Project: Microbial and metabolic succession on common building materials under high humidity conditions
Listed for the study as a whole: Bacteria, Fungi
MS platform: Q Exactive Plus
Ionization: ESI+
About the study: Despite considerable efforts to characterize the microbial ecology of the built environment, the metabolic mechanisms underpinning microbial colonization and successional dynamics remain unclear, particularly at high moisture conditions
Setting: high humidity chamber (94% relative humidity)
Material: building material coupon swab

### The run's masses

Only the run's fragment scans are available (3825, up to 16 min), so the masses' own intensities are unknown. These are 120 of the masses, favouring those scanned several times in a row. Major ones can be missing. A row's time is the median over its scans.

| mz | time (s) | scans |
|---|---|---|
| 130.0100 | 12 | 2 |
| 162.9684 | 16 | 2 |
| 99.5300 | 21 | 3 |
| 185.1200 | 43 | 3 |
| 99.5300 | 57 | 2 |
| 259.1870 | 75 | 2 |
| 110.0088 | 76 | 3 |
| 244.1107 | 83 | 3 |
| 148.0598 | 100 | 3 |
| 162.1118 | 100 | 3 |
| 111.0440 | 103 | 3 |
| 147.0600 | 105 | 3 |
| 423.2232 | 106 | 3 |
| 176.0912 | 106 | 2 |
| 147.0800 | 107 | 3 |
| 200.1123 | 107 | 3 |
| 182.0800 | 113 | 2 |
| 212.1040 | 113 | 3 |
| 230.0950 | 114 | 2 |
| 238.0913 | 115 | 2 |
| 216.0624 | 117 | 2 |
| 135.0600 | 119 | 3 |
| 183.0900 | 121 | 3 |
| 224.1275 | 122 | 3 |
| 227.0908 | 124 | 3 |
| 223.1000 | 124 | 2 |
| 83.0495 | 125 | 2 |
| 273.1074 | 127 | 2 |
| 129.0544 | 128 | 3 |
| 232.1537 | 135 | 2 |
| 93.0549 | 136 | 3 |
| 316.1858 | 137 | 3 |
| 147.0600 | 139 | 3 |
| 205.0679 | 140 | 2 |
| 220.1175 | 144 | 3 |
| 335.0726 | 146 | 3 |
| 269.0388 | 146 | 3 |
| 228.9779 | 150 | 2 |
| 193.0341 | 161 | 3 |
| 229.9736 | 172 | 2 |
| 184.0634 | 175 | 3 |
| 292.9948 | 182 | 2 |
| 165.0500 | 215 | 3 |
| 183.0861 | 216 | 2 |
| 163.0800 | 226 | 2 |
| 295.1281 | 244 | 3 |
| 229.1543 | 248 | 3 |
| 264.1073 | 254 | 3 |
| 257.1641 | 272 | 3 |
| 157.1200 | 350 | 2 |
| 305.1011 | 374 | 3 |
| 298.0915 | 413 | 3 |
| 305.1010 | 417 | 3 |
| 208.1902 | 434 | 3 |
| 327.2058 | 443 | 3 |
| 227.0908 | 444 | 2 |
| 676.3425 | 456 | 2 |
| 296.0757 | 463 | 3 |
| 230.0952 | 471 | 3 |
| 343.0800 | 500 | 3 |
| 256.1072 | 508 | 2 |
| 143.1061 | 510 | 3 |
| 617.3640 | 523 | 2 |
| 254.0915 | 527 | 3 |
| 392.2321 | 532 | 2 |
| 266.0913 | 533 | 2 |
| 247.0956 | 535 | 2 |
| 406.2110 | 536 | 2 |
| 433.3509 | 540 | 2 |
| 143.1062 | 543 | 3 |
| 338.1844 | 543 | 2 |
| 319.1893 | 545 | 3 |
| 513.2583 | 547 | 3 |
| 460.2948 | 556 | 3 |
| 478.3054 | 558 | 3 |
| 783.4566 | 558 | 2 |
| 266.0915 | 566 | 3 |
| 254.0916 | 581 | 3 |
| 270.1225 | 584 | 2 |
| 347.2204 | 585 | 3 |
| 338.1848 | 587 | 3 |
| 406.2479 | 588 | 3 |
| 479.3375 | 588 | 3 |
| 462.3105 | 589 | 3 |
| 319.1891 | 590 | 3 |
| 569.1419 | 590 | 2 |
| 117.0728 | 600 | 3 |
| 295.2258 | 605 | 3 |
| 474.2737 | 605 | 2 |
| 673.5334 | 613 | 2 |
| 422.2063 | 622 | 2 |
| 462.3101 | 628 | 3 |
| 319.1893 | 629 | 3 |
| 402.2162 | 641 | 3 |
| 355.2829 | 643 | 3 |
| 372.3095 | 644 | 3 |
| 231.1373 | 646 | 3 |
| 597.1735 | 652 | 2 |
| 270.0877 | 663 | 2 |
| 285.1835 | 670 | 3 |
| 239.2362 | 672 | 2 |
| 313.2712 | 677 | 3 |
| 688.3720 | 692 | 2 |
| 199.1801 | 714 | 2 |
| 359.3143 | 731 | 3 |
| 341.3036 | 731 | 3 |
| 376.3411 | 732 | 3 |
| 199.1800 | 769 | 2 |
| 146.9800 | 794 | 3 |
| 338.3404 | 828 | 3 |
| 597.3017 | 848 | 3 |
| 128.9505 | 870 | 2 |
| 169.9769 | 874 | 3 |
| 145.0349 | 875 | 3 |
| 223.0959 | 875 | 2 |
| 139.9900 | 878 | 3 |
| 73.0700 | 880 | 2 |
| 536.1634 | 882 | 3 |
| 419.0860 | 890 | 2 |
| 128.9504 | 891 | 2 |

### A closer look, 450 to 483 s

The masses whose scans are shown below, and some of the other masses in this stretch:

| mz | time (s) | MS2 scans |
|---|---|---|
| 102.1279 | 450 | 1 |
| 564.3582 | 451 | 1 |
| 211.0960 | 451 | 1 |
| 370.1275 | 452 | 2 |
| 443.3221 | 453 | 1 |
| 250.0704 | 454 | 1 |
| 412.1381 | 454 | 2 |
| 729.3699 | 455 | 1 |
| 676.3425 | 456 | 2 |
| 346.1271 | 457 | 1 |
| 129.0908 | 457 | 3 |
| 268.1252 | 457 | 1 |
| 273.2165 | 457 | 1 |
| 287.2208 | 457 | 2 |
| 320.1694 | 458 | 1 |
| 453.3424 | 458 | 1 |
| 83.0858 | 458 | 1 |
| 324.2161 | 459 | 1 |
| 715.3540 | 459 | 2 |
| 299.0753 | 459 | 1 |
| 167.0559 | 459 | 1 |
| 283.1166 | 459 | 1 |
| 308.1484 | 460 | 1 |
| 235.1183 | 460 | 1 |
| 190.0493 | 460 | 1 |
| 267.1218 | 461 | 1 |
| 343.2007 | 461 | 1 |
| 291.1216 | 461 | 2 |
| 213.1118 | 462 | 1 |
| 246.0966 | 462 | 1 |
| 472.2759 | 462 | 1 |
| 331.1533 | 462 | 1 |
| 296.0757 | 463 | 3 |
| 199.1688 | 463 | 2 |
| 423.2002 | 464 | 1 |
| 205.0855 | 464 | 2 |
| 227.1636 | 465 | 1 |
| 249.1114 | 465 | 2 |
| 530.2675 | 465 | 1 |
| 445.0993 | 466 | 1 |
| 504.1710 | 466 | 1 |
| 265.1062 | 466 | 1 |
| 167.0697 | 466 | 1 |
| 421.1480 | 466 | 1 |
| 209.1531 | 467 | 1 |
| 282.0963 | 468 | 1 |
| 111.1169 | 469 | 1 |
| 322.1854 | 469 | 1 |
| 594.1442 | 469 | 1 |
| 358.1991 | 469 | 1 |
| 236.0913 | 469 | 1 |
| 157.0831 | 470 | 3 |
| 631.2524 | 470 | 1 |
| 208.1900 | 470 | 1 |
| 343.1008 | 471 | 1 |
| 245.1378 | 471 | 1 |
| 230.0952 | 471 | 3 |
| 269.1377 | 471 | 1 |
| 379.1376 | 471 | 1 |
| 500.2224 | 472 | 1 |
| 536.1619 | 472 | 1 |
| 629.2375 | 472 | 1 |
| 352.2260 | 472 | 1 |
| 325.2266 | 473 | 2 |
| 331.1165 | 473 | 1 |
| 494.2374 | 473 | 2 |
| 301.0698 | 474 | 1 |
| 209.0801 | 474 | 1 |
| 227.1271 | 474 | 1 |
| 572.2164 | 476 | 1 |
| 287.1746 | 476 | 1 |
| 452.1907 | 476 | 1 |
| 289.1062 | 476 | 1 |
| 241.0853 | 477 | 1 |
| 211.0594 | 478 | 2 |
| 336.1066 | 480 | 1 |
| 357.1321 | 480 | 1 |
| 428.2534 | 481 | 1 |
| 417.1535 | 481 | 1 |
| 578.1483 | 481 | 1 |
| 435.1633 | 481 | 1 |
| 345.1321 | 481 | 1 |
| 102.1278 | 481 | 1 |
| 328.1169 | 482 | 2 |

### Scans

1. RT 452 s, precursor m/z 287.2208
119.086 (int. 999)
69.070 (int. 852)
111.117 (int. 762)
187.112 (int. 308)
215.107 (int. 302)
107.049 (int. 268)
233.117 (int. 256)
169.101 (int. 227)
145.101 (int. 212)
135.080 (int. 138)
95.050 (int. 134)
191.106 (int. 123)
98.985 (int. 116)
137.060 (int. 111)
[M+H]+ of C16H30O4; best candidate, uncertain: 2,2,4-Trimethyl-1,3-pentadienol diisobutyrate, CC(C)C(=O)OCC(C)(C)C(OC(=O)C(C)C)C(C)C. Confidence 0.58.
Possible structures for C16H30O4 [M+H]+ (probability): 0.58 2,2,4-Trimethyl-1,3-pentadienol diisobutyrate, CC(C)C(=O)OCC(C)(C)C(OC(=O)C(C)C)C(C)C | 0.03 2,4,4-trimethylpentane-1,3-diyl bis(2-methylpropanoate), CC(C)C(=O)OCC(C)C(OC(=O)C(C)C)C(C)(C)C | 0.39 none of these
Annotated peaks: 145.101 C11H13+ | 137.060 C8H9O2+ | 135.080 C9H11O+ | 119.086 C9H11+ | 111.117 C8H15+ | 107.049 C7H7O+ | 95.050 C6H7O+ | 69.070 C5H9+

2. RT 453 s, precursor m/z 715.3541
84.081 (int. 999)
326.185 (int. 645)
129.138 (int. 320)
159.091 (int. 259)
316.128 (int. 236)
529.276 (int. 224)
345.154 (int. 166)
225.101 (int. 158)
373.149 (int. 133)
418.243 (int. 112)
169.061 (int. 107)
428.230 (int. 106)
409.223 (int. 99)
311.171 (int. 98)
Tentative composition C37H47N8O7+. Confidence 0.63.
Annotated peaks: 529.276 C26H37N6O6+ | 428.230 C22H30N5O4+ | 311.171 C14H23N4O4+ | 225.101 C14H13N2O+ | 169.061 C7H9N2O3+ | 159.091 C10H11N2+ | 129.138 C7H17N2+ | 84.081 C5H10N+

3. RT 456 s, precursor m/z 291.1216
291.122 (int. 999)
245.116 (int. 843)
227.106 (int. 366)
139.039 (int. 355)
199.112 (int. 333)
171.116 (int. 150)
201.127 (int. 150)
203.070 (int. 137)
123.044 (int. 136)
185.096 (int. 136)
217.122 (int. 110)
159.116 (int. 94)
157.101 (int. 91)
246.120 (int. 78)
Level 4: C16H19O5+.
Annotated peaks: 291.122 precursor | 245.116 C15H17O3+ (loss of CH2O2) | 227.106 C15H15O2+ (loss of CH2O2 + H2O) | 217.122 C14H17O2+ (loss of C2H2O3) | 203.070 C12H11O3+ (loss of C4H8O2) | 201.127 C14H17O+ (loss of C2H2O4) | 199.112 C14H15O+ (loss of C2H4O4) | 185.096 C13H13O+ | 171.116 C13H15+ | 159.116 C12H15+ | 157.101 C12H13+ | 139.039 C7H7O3+ | 123.044 C7H7O2+

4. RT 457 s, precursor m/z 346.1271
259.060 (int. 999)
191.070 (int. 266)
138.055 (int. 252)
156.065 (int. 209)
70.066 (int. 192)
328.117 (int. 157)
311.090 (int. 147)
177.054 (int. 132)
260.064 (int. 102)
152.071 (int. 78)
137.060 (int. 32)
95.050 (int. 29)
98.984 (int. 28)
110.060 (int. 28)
Tentative composition C18H20NO6+. Confidence 0.85.
Annotated peaks: 328.117 C18H18NO5+ (loss of H2O) | 259.060 C14H11O5+ (loss of C4H9NO) | 191.070 C11H11O3+ | 177.054 C10H9O3+ | 156.065 C7H10NO3+ | 152.071 C8H10NO2+ | 138.055 C7H8NO2+ | 70.066 C4H8N+

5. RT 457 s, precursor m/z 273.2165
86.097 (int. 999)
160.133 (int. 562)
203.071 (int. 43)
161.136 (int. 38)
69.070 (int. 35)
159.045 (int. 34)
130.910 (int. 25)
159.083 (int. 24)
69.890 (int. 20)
Ion C14H29N2O3+, likely [M+H]+ of C14H28N2O3; structure open. Confidence 0.99. Class: Carboxylic acids and derivatives.
Annotated peaks: 160.133 C8H18NO2+ | 86.097 C5H12N+

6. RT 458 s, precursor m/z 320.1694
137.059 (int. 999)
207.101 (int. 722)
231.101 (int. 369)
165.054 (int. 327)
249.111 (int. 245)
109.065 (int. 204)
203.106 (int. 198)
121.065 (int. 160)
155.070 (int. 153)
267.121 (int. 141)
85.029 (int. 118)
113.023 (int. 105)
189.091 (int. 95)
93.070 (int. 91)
Tentative composition C14H26NO7+. Confidence 0.70.
Annotated peaks: 249.111 C14H17O4+ | 231.101 C14H15O3+ | 207.101 C12H15O3+ | 203.106 C13H15O2+ | 189.091 C12H13O2+ | 165.054 C9H9O3+ | 155.070 C8H11O3+ | 137.059 C8H9O2+ | 121.065 C8H9O+ | 113.023 C5H5O3+ | 109.065 C7H9O+ | 93.070 C7H9+ | 85.029 C4H5O2+

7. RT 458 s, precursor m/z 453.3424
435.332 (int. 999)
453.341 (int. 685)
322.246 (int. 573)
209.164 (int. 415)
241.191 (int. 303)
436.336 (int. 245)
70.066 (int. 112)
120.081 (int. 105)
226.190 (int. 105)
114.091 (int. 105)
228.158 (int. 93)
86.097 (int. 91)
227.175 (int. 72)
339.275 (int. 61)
Ion formula C24H45N4O4+; adduct and structure open. Confidence 0.98.
Annotated peaks: 453.341 precursor | 435.332 C24H43N4O3+ (loss of H2O) | 339.275 C18H35N4O2+ | 241.191 C13H25N2O2+ | 227.175 C12H23N2O2+ | 226.190 C12H24N3O+ | 209.164 C12H21N2O+ | 120.081 C8H10N+ | 114.091 C6H12NO+ | 86.097 C5H12N+ | 70.066 C4H8N+

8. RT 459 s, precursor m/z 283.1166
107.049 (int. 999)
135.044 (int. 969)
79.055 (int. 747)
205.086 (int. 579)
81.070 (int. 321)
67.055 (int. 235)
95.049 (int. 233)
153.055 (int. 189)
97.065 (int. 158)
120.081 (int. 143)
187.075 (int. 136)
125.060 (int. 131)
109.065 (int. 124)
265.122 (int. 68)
Ranked ion formulas (unconfirmed): C14H19O6+, score 0.85. If right, neutral C14H18O6, [M+H]+. Under C14H19O6+: fragments: 205.086 C12H13O3+, 187.075 C12H11O2+, 153.055 C8H9O3+, 135.044 C8H7O2+, 125.060 C7H9O2+, 109.065 C7H9O+, 107.049 C7H7O+, 97.065 C6H9O+, 95.049 C6H7O+, 81.070 C6H9+, 79.055 C6H7+, 67.055 C5H7+.

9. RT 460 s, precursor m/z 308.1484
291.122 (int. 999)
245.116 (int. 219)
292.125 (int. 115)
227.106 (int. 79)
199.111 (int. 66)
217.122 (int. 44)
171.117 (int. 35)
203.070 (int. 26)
Ion C16H22NO5+, likely [M+NH4]+ of C16H18O5; structure open. Confidence 0.97.
Annotated peaks: 291.122 C16H19O5+ (loss of NH3) | 245.116 C15H17O3+ (loss of CH5NO2) | 227.106 C15H15O2+ | 217.122 C14H17O2+ (loss of C2H5NO3) | 199.111 C14H15O+

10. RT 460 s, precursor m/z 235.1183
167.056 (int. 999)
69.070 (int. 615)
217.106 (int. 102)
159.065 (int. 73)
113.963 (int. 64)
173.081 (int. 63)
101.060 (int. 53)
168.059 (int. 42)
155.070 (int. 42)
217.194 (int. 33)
Ion C11H15N4O2+, likely [M+H]+ of C11H14N4O2; structure open. Confidence 0.79.
Annotated peaks: 167.056 C6H7N4O2+ (loss of C5H8) | 101.060 C5H9O2+ | 69.070 C5H9+

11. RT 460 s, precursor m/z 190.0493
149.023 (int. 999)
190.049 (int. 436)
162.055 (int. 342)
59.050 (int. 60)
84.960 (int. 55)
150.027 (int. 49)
Ion formula C10H8NO3+; adduct and structure open. Confidence 0.99.
Annotated peaks: 190.049 precursor | 162.055 C9H8NO2+ (loss of CO) | 149.023 C8H5O3+ (loss of C2H3N)

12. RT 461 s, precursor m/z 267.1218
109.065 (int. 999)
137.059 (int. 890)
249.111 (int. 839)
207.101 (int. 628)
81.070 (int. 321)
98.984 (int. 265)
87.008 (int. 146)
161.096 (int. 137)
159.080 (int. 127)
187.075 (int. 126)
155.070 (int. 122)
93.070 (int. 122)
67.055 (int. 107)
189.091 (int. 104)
Ion formula C14H19O5+; adduct and structure open. Confidence 1.00.
Annotated peaks: 249.111 C14H17O4+ (loss of H2O) | 207.101 C12H15O3+ (loss of C2H4O2) | 189.091 C12H13O2+ (loss of C2H6O3) | 187.075 C12H11O2+ | 161.096 C11H13O+ | 159.080 C11H11O+ | 155.070 C8H11O3+ | 137.059 C8H9O2+ | 109.065 C7H9O+ | 93.070 C7H9+ | 87.008 C3H3O3+ | 81.070 C6H9+ | 67.055 C5H7+

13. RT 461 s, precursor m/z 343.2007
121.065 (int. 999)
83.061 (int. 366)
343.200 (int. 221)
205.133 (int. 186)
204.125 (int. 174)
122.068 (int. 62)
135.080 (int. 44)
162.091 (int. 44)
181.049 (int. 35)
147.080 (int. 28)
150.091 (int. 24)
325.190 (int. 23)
Ion C20H27N2O3+, likely [M+H]+ of C20H26N2O3; structure open. Confidence 0.87.
Annotated peaks: 343.200 precursor | 205.133 C12H17N2O+ | 204.125 C12H16N2O+• | 162.091 C10H12NO+ | 135.080 C9H11O+ | 121.065 C8H9O+ | 83.061 C4H7N2+

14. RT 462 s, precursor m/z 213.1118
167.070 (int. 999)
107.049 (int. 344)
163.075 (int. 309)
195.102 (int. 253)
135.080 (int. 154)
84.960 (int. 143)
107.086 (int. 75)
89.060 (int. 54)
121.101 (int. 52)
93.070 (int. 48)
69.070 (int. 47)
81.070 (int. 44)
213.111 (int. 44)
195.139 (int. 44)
Ion C11H17O4+, likely [M+H]+ of C11H16O4; structure open. Confidence 0.99. Class: Phenols.
Possible structures for C11H16O4 [M+H]+ (probability): 0.38 4-(3-hydroxypropyl)-2,6-dimethoxyphenol, COc1cc(CCCO)cc(OC)c1O | 0.62 none of these
Annotated peaks: 213.111 precursor | 195.102 C11H15O3+ (loss of H2O) | 167.070 C9H11O3+ (loss of C2H6O) | 163.075 C10H11O2+ | 135.080 C9H11O+ (loss of C2H6O3) | 121.101 C9H13+ (loss of C2H4O4) | 107.086 C8H11+ | 107.049 C7H7O+ | 93.070 C7H9+ | 89.060 C4H9O2+ | 81.070 C6H9+ | 69.070 C5H9+

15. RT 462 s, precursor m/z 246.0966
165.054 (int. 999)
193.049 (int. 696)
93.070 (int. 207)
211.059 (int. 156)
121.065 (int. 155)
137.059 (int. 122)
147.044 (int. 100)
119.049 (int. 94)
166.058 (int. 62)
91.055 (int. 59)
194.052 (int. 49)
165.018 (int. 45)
Ion C10H16NO6+, likely [M+NH4]+ of C10H12O6; structure open. Confidence 0.99.
Annotated peaks: 211.059 C10H11O5+ (loss of H2O + NH3) | 193.049 C10H9O4+ (loss of 2 H2O + NH3) | 165.054 C9H9O3+ | 165.018 C8H5O4+ | 147.044 C9H7O2+ | 137.059 C8H9O2+ | 121.065 C8H9O+ | 119.049 C8H7O+ | 93.070 C7H9+ | 91.055 C7H7+

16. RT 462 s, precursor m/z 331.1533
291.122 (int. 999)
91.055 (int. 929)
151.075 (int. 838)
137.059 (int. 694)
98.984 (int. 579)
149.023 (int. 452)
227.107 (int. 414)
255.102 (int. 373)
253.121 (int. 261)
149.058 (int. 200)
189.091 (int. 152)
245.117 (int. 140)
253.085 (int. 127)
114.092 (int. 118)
Ion C19H23O5+, likely [M+H]+ of C19H22O5; structure open. Confidence 0.91.
Annotated peaks: 291.122 C16H19O5+ (loss of C3H4) | 255.102 C16H15O3+ (loss of C3H8O2) | 253.121 C17H17O2+ (loss of C2H6O3) | 245.117 C15H17O3+ (loss of C4H6O2) | 227.107 C15H15O2+ | 189.091 C12H13O2+ | 151.075 C9H11O2+ | 149.023 C8H5O3+ | 137.059 C8H9O2+ | 91.055 C7H7+

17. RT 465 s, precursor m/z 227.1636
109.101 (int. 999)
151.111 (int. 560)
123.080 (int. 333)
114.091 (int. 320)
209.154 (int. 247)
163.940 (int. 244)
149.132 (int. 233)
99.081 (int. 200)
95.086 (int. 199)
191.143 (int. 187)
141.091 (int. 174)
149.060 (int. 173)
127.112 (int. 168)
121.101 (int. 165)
Ion C13H23O3+, likely [M+H]+ of C13H22O3; structure open. Confidence 0.95.
Annotated peaks: 209.154 C13H21O2+ (loss of H2O) | 191.143 C13H19O+ (loss of 2 H2O) | 151.111 C10H15O+ (loss of C3H8O2) | 149.132 C11H17+ (loss of C2H6O3) | 141.091 C8H13O2+ (loss of C5H10O) | 127.112 C8H15O+ | 123.080 C8H11O+ | 121.101 C9H13+ | 109.101 C8H13+ | 99.081 C6H11O+ | 95.086 C7H11+

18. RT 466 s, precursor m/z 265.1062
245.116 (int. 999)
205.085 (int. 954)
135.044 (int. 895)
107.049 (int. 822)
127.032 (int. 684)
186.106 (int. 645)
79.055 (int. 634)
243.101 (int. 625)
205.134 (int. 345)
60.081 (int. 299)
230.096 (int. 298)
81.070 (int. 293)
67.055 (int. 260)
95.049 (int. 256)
Ion formula C14H17O5+; adduct and structure open. Confidence 0.99.
Annotated peaks: 205.085 C12H13O3+ (loss of C2H4O2) | 135.044 C8H7O2+ | 107.049 C7H7O+ | 95.049 C6H7O+ | 81.070 C6H9+ | 79.055 C6H7+ | 67.055 C5H7+

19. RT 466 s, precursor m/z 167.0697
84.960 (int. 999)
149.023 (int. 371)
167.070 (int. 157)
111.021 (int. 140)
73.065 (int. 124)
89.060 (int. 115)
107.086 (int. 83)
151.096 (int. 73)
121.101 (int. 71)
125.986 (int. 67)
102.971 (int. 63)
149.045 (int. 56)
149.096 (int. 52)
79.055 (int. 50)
Ion C9H11O3+, likely [M+H]+ of C9H10O3; structure open. Some main peaks are unassigned, so the spectrum may be mixed.

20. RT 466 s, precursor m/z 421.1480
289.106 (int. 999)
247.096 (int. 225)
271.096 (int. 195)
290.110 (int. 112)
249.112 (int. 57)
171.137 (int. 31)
Ion C21H25O9+, likely [M+H]+ of C21H24O9; structure open. Confidence 0.92.
Annotated peaks: 289.106 C16H17O5+ | 271.096 C16H15O4+ | 249.112 C14H17O4+ | 247.096 C14H15O4+

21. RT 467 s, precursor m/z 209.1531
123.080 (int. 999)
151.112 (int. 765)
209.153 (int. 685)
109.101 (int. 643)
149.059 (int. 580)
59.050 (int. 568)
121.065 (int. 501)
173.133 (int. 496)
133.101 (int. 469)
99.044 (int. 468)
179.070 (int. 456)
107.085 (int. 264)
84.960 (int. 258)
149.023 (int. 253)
Elutes with scan 17, and the two masses fit one molecule, C13H22O3, as [M+H]+ there and [M+H-H2O]+ here. The ion is then C13H21O2+.
Annotated peaks: 209.153 precursor | 173.133 C13H17+ (loss of 2 H2O) | 151.112 C10H15O+ (loss of C3H6O) | 133.101 C10H13+ (loss of C3H8O2) | 123.080 C8H11O+ (loss of C5H10O) | 121.065 C8H9O+ (loss of C5H12O) | 109.101 C8H13+ | 107.085 C8H11+ | 99.044 C5H7O2+ | 59.050 C3H7O+

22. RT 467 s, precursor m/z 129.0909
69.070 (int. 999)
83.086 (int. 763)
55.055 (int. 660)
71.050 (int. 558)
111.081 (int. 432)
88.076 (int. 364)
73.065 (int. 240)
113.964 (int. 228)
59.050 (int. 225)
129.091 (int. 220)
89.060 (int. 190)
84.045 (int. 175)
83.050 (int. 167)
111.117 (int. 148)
Neutral losses: H2O to 111.081, CH2O2 to 83.086, C2H6O to 83.050, C2H4O2 to 69.070. Fragments with one fitting formula: 111.081 C7H11O+, 89.060 C4H9O2+, 88.076 C4H10NO+, 84.045 C4H6NO+, 83.086 C6H11+, 83.050 C5H7O+, 73.065 C4H9O+, 71.050 C4H7O+, 69.070 C5H9+, 59.050 C3H7O+.

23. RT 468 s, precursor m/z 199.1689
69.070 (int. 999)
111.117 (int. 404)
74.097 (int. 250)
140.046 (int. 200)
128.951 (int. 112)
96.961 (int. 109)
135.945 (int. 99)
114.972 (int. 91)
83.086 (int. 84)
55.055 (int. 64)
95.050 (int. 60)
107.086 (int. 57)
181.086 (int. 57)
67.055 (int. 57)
Ion C12H23O2+, likely [M+H]+ of C12H22O2; structure open. Confidence 0.88.
Annotated peaks: 111.117 C8H15+ (loss of C4H8O2) | 107.086 C8H11+ | 95.050 C6H7O+ | 83.086 C6H11+ | 69.070 C5H9+ | 67.055 C5H7+ | 55.055 C4H7+

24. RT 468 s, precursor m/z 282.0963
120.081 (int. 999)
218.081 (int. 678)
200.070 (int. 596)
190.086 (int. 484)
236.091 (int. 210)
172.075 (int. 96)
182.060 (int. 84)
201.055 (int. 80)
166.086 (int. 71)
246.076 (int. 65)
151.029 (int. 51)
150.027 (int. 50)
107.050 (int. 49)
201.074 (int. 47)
Ion C13H16NO6+, likely [M+H]+ of C13H15NO6; structure open. Confidence 0.97. Class: Carboxylic acids and derivatives.
Possible structures for C13H15NO6 [M+H]+ (probability): 0.15 O=C(O)CC(O)C(=O)NC(Cc1ccccc1)C(=O)O (in silico) | 0.07 O=C(CC(O)C(=O)O)NC(Cc1ccccc1)C(=O)O (in silico) | 0.78 none of these
Annotated peaks: 246.076 C13H12NO4+ (loss of 2 H2O) | 236.091 C12H14NO4+ (loss of CH2O2) | 218.081 C12H12NO3+ (loss of CH2O2 + H2O) | 201.055 C12H9O3+ | 200.070 C12H10NO2+ | 190.086 C11H12NO2+ (loss of C2H4O4) | 182.060 C12H8NO+ | 166.086 C9H12NO2+ | 120.081 C8H10N+ | 107.050 C7H7O+

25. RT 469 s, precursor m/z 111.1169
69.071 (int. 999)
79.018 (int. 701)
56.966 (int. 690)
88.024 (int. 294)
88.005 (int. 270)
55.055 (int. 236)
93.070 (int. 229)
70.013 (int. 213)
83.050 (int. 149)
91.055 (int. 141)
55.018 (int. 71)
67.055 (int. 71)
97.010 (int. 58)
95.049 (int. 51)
Tentative composition C8H15+. A better scan would help confirm this. Some main peaks are unassigned, so the spectrum may be mixed.

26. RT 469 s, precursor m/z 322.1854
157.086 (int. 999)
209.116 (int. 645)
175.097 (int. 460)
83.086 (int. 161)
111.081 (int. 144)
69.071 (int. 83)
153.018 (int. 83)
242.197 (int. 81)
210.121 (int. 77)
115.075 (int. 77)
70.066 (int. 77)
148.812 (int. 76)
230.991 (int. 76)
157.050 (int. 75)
Ion C14H28NO7+, likely [M+NH4]+ of C14H24O7; structure open. Confidence 0.93.
Annotated peaks: 209.116 C12H17O3+ | 175.097 C8H15O4+ | 157.086 C8H13O3+ | 157.050 C7H9O4+ | 153.018 C7H5O4+ | 115.075 C6H11O2+ | 111.081 C7H11O+ | 83.086 C6H11+ | 69.071 C5H9+

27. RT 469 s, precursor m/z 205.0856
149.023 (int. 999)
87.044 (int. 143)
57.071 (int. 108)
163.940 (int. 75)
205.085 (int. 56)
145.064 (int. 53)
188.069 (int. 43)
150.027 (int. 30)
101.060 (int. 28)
[M+H-H2O]+ of C12H14O4; best candidate, uncertain: Monobutyl phthalate, CCCCOC(=O)c1ccccc1C(=O)O. Confidence 0.65.
Possible structures for C12H14O4 [M+H-H2O]+ (probability): 0.65 Monobutyl phthalate, CCCCOC(=O)c1ccccc1C(=O)O | 0.35 none of these
Annotated peaks: 205.085 precursor | 149.023 C8H5O3+ (loss of C4H8) | 145.064 C10H9O+ (loss of C2H4O2) | 87.044 C4H7O2+ | 57.071 C4H9+

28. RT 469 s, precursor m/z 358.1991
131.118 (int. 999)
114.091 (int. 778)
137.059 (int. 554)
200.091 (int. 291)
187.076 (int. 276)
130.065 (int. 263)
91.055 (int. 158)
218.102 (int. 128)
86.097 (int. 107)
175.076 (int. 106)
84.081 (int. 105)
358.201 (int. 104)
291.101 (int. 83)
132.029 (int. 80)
Fragments with one fitting formula: 131.118 C6H15N2O+, 130.065 C9H8N+, 114.091 C6H12NO+, 91.055 C7H7+, 86.097 C5H12N+, 84.081 C5H10N+.

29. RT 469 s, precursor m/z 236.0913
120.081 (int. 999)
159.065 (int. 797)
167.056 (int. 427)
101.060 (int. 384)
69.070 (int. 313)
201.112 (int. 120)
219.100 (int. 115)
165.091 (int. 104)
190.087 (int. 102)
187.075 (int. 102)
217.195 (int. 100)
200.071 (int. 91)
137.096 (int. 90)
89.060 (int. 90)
Ion C12H14NO4+, likely [M+H]+ of C12H13NO4; structure open. Confidence 0.88.
Annotated peaks: 200.071 C12H10NO2+ (loss of 2 H2O) | 190.087 C11H12NO2+ (loss of CH2O2) | 165.091 C10H13O2+ (loss of C2HNO2) | 159.065 C7H11O4+ (loss of C5H3N) | 137.096 C9H13O+ (loss of C3HNO3) | 120.081 C8H10N+ | 101.060 C5H9O2+ | 89.060 C4H9O2+ | 69.070 C5H9+

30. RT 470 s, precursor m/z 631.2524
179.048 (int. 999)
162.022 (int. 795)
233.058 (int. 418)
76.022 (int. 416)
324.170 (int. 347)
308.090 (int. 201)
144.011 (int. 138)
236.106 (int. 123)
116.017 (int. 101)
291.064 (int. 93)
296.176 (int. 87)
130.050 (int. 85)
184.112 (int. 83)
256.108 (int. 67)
Ion formula C29H39N6O8S+; adduct and structure open. Confidence 0.95. Class: Carboxylic acids and derivatives.
Annotated peaks: 233.058 C8H13N2O4S+ | 184.112 C13H14N+ | 162.022 C5H8NO3S+ | 144.011 C5H6NO2S+ | 130.050 C5H8NO3+ | 116.017 C4H6NOS+ | 76.022 C2H6NS+

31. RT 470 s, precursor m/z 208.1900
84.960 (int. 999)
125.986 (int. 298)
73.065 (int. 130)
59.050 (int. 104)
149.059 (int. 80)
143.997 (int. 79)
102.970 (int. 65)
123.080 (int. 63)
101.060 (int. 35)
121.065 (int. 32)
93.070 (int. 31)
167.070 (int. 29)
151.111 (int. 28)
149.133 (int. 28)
Tentative composition C10H26NO3+. A better scan would help confirm this. Some main peaks are unassigned, so the spectrum may be mixed.

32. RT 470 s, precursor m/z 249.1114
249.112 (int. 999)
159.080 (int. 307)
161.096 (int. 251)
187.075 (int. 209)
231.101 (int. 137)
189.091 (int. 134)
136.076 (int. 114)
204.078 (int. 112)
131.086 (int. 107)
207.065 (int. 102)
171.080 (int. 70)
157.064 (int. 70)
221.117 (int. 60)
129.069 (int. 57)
Ion formula C14H17O4+; adduct and structure open. Confidence 1.00.
Annotated peaks: 249.112 precursor | 231.101 C14H15O3+ (loss of H2O) | 221.117 C13H17O3+ (loss of CO) | 207.065 C11H11O4+ (loss of C3H6) | 204.078 C12H12O3+• | 189.091 C12H13O2+ (loss of C2H4O2) | 187.075 C12H11O2+ (loss of C2H6O2) | 171.080 C12H11O+ (loss of C2H6O3) | 161.096 C11H13O+ (loss of C3H4O3) | 159.080 C11H11O+ (loss of C3H6O3) | 157.064 C11H9O+ (loss of C3H8O3) | 131.086 C10H11+ | 129.069 C10H9+

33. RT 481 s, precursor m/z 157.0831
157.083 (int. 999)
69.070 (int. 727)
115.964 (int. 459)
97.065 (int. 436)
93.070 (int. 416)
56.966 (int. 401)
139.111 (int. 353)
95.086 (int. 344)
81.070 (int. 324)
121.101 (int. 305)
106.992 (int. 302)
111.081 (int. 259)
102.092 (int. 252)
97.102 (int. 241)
Tentative composition C6H14NaO3+. A better scan would help confirm this. Some main peaks are unassigned, so the spectrum may be mixed.

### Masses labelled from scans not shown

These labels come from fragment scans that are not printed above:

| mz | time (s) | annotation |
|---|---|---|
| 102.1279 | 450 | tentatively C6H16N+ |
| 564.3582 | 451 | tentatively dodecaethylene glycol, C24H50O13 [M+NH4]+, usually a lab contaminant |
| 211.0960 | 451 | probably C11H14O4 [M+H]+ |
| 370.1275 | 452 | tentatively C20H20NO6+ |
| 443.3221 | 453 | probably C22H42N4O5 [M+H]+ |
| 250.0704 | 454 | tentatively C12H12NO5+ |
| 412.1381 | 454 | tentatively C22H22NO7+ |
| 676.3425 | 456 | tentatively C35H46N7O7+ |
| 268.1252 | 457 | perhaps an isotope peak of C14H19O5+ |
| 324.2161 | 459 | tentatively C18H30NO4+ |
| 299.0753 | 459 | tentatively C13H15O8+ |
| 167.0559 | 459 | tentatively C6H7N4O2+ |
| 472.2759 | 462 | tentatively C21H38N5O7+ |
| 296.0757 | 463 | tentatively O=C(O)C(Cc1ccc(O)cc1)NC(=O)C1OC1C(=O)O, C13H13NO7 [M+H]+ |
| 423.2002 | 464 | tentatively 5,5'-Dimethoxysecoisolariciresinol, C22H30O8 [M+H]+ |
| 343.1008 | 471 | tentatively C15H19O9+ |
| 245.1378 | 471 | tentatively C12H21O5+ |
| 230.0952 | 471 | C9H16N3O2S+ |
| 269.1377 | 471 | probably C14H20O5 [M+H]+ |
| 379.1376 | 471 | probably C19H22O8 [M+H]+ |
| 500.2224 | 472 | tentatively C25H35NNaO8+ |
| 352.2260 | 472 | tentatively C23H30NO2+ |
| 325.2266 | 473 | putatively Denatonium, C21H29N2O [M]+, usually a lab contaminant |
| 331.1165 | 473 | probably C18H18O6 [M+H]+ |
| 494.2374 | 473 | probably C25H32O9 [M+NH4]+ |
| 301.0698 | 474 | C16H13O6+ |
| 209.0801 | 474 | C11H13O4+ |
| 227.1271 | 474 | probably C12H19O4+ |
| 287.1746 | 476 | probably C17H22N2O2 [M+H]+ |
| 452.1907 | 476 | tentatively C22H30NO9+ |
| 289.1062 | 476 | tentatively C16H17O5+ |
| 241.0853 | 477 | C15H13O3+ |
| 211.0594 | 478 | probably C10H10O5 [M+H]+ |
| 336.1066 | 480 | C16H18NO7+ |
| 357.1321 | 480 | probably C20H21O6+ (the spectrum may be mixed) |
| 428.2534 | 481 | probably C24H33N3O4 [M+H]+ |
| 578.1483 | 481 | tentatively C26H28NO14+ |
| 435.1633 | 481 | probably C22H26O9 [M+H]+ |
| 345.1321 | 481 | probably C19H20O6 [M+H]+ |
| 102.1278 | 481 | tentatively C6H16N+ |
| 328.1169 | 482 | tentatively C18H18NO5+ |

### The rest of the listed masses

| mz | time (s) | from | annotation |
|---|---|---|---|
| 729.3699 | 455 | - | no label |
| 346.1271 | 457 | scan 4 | tentatively C18H20NO6+ |
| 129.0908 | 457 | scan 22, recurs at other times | no label (perhaps background, or a peak's tail) |
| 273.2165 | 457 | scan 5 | probably C14H28N2O3 [M+H]+ |
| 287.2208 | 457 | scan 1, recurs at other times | tentatively 2,2,4-Trimethyl-1,3-pentadienol diisobutyrate, C16H30O4 [M+H]+, usually a lab contaminant (perhaps background, or a peak's tail) |
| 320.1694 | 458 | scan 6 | tentatively C14H26NO7+ |
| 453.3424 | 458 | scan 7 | C24H45N4O4+ |
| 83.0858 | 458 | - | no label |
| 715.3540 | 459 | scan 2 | tentatively C37H47N8O7+ |
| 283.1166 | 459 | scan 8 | no label |
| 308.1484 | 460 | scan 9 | probably C16H18O5 [M+NH4]+ |
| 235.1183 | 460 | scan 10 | probably C11H14N4O2 [M+H]+ |
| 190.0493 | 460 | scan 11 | C10H8NO3+ |
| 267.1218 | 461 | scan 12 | C14H19O5+ |
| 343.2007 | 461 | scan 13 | probably C20H26N2O3 [M+H]+ |
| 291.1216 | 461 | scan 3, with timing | probably [M+H]+ of the molecule that gives 308.1484 (C16H18O5) |
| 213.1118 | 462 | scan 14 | probably C11H16O4 [M+H]+ |
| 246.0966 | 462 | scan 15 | probably C10H12O6 [M+NH4]+ |
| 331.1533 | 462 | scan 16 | probably C19H22O5 [M+H]+ |
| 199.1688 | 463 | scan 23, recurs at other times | probably C12H22O2 [M+H]+ (perhaps background, or a peak's tail) |
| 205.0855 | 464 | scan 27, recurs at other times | tentatively Monobutyl phthalate, C12H14O4 [M+H-H2O]+, usually a lab contaminant (perhaps background, or a peak's tail) |
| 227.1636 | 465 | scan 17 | probably C13H22O3 [M+H]+ |
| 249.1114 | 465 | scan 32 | C14H17O4+ |
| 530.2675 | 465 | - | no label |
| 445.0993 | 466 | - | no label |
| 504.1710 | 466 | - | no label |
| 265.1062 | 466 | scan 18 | C14H17O5+ |
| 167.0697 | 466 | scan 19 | probably C9H10O3 [M+H]+ (the spectrum may be mixed) |
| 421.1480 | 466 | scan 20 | probably C21H24O9 [M+H]+ |
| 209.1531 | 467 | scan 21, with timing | probably [M+H-H2O]+ of the molecule that gives 227.1636 (C13H22O3) |
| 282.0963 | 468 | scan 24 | probably C13H15NO6 [M+H]+ |
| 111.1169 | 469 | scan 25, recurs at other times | tentatively C8H15+ (the spectrum may be mixed) (perhaps background, or a peak's tail) |
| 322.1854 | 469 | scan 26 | probably C14H24O7 [M+NH4]+ |
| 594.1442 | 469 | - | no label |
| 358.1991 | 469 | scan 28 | no label |
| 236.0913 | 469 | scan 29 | probably C12H13NO4 [M+H]+ |
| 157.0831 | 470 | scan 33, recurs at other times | tentatively C6H14NaO3+ (the spectrum may be mixed) (perhaps background, or a peak's tail) |
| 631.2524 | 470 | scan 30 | C29H39N6O8S+ |
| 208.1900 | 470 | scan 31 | tentatively C10H26NO3+ (the spectrum may be mixed) |
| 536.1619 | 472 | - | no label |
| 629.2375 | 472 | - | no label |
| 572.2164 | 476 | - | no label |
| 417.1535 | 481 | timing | probably [M+H-H2O]+ of the molecule that gives 435.1633 (C22H26O9) |

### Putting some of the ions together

- At 460 s, 2 masses probably come from one molecule, C16H18O5: 308.1484 [M+NH4]+ and 291.1216 [M+H]+.
- At 465 s, 2 masses probably come from one molecule, C13H22O3: 227.1636 [M+H]+ and 209.1531 [M+H-H2O]+.
- At 481 s, 2 masses probably come from one molecule, C22H26O9: 435.1633 [M+H]+ and 417.1535 [M+H-H2O]+.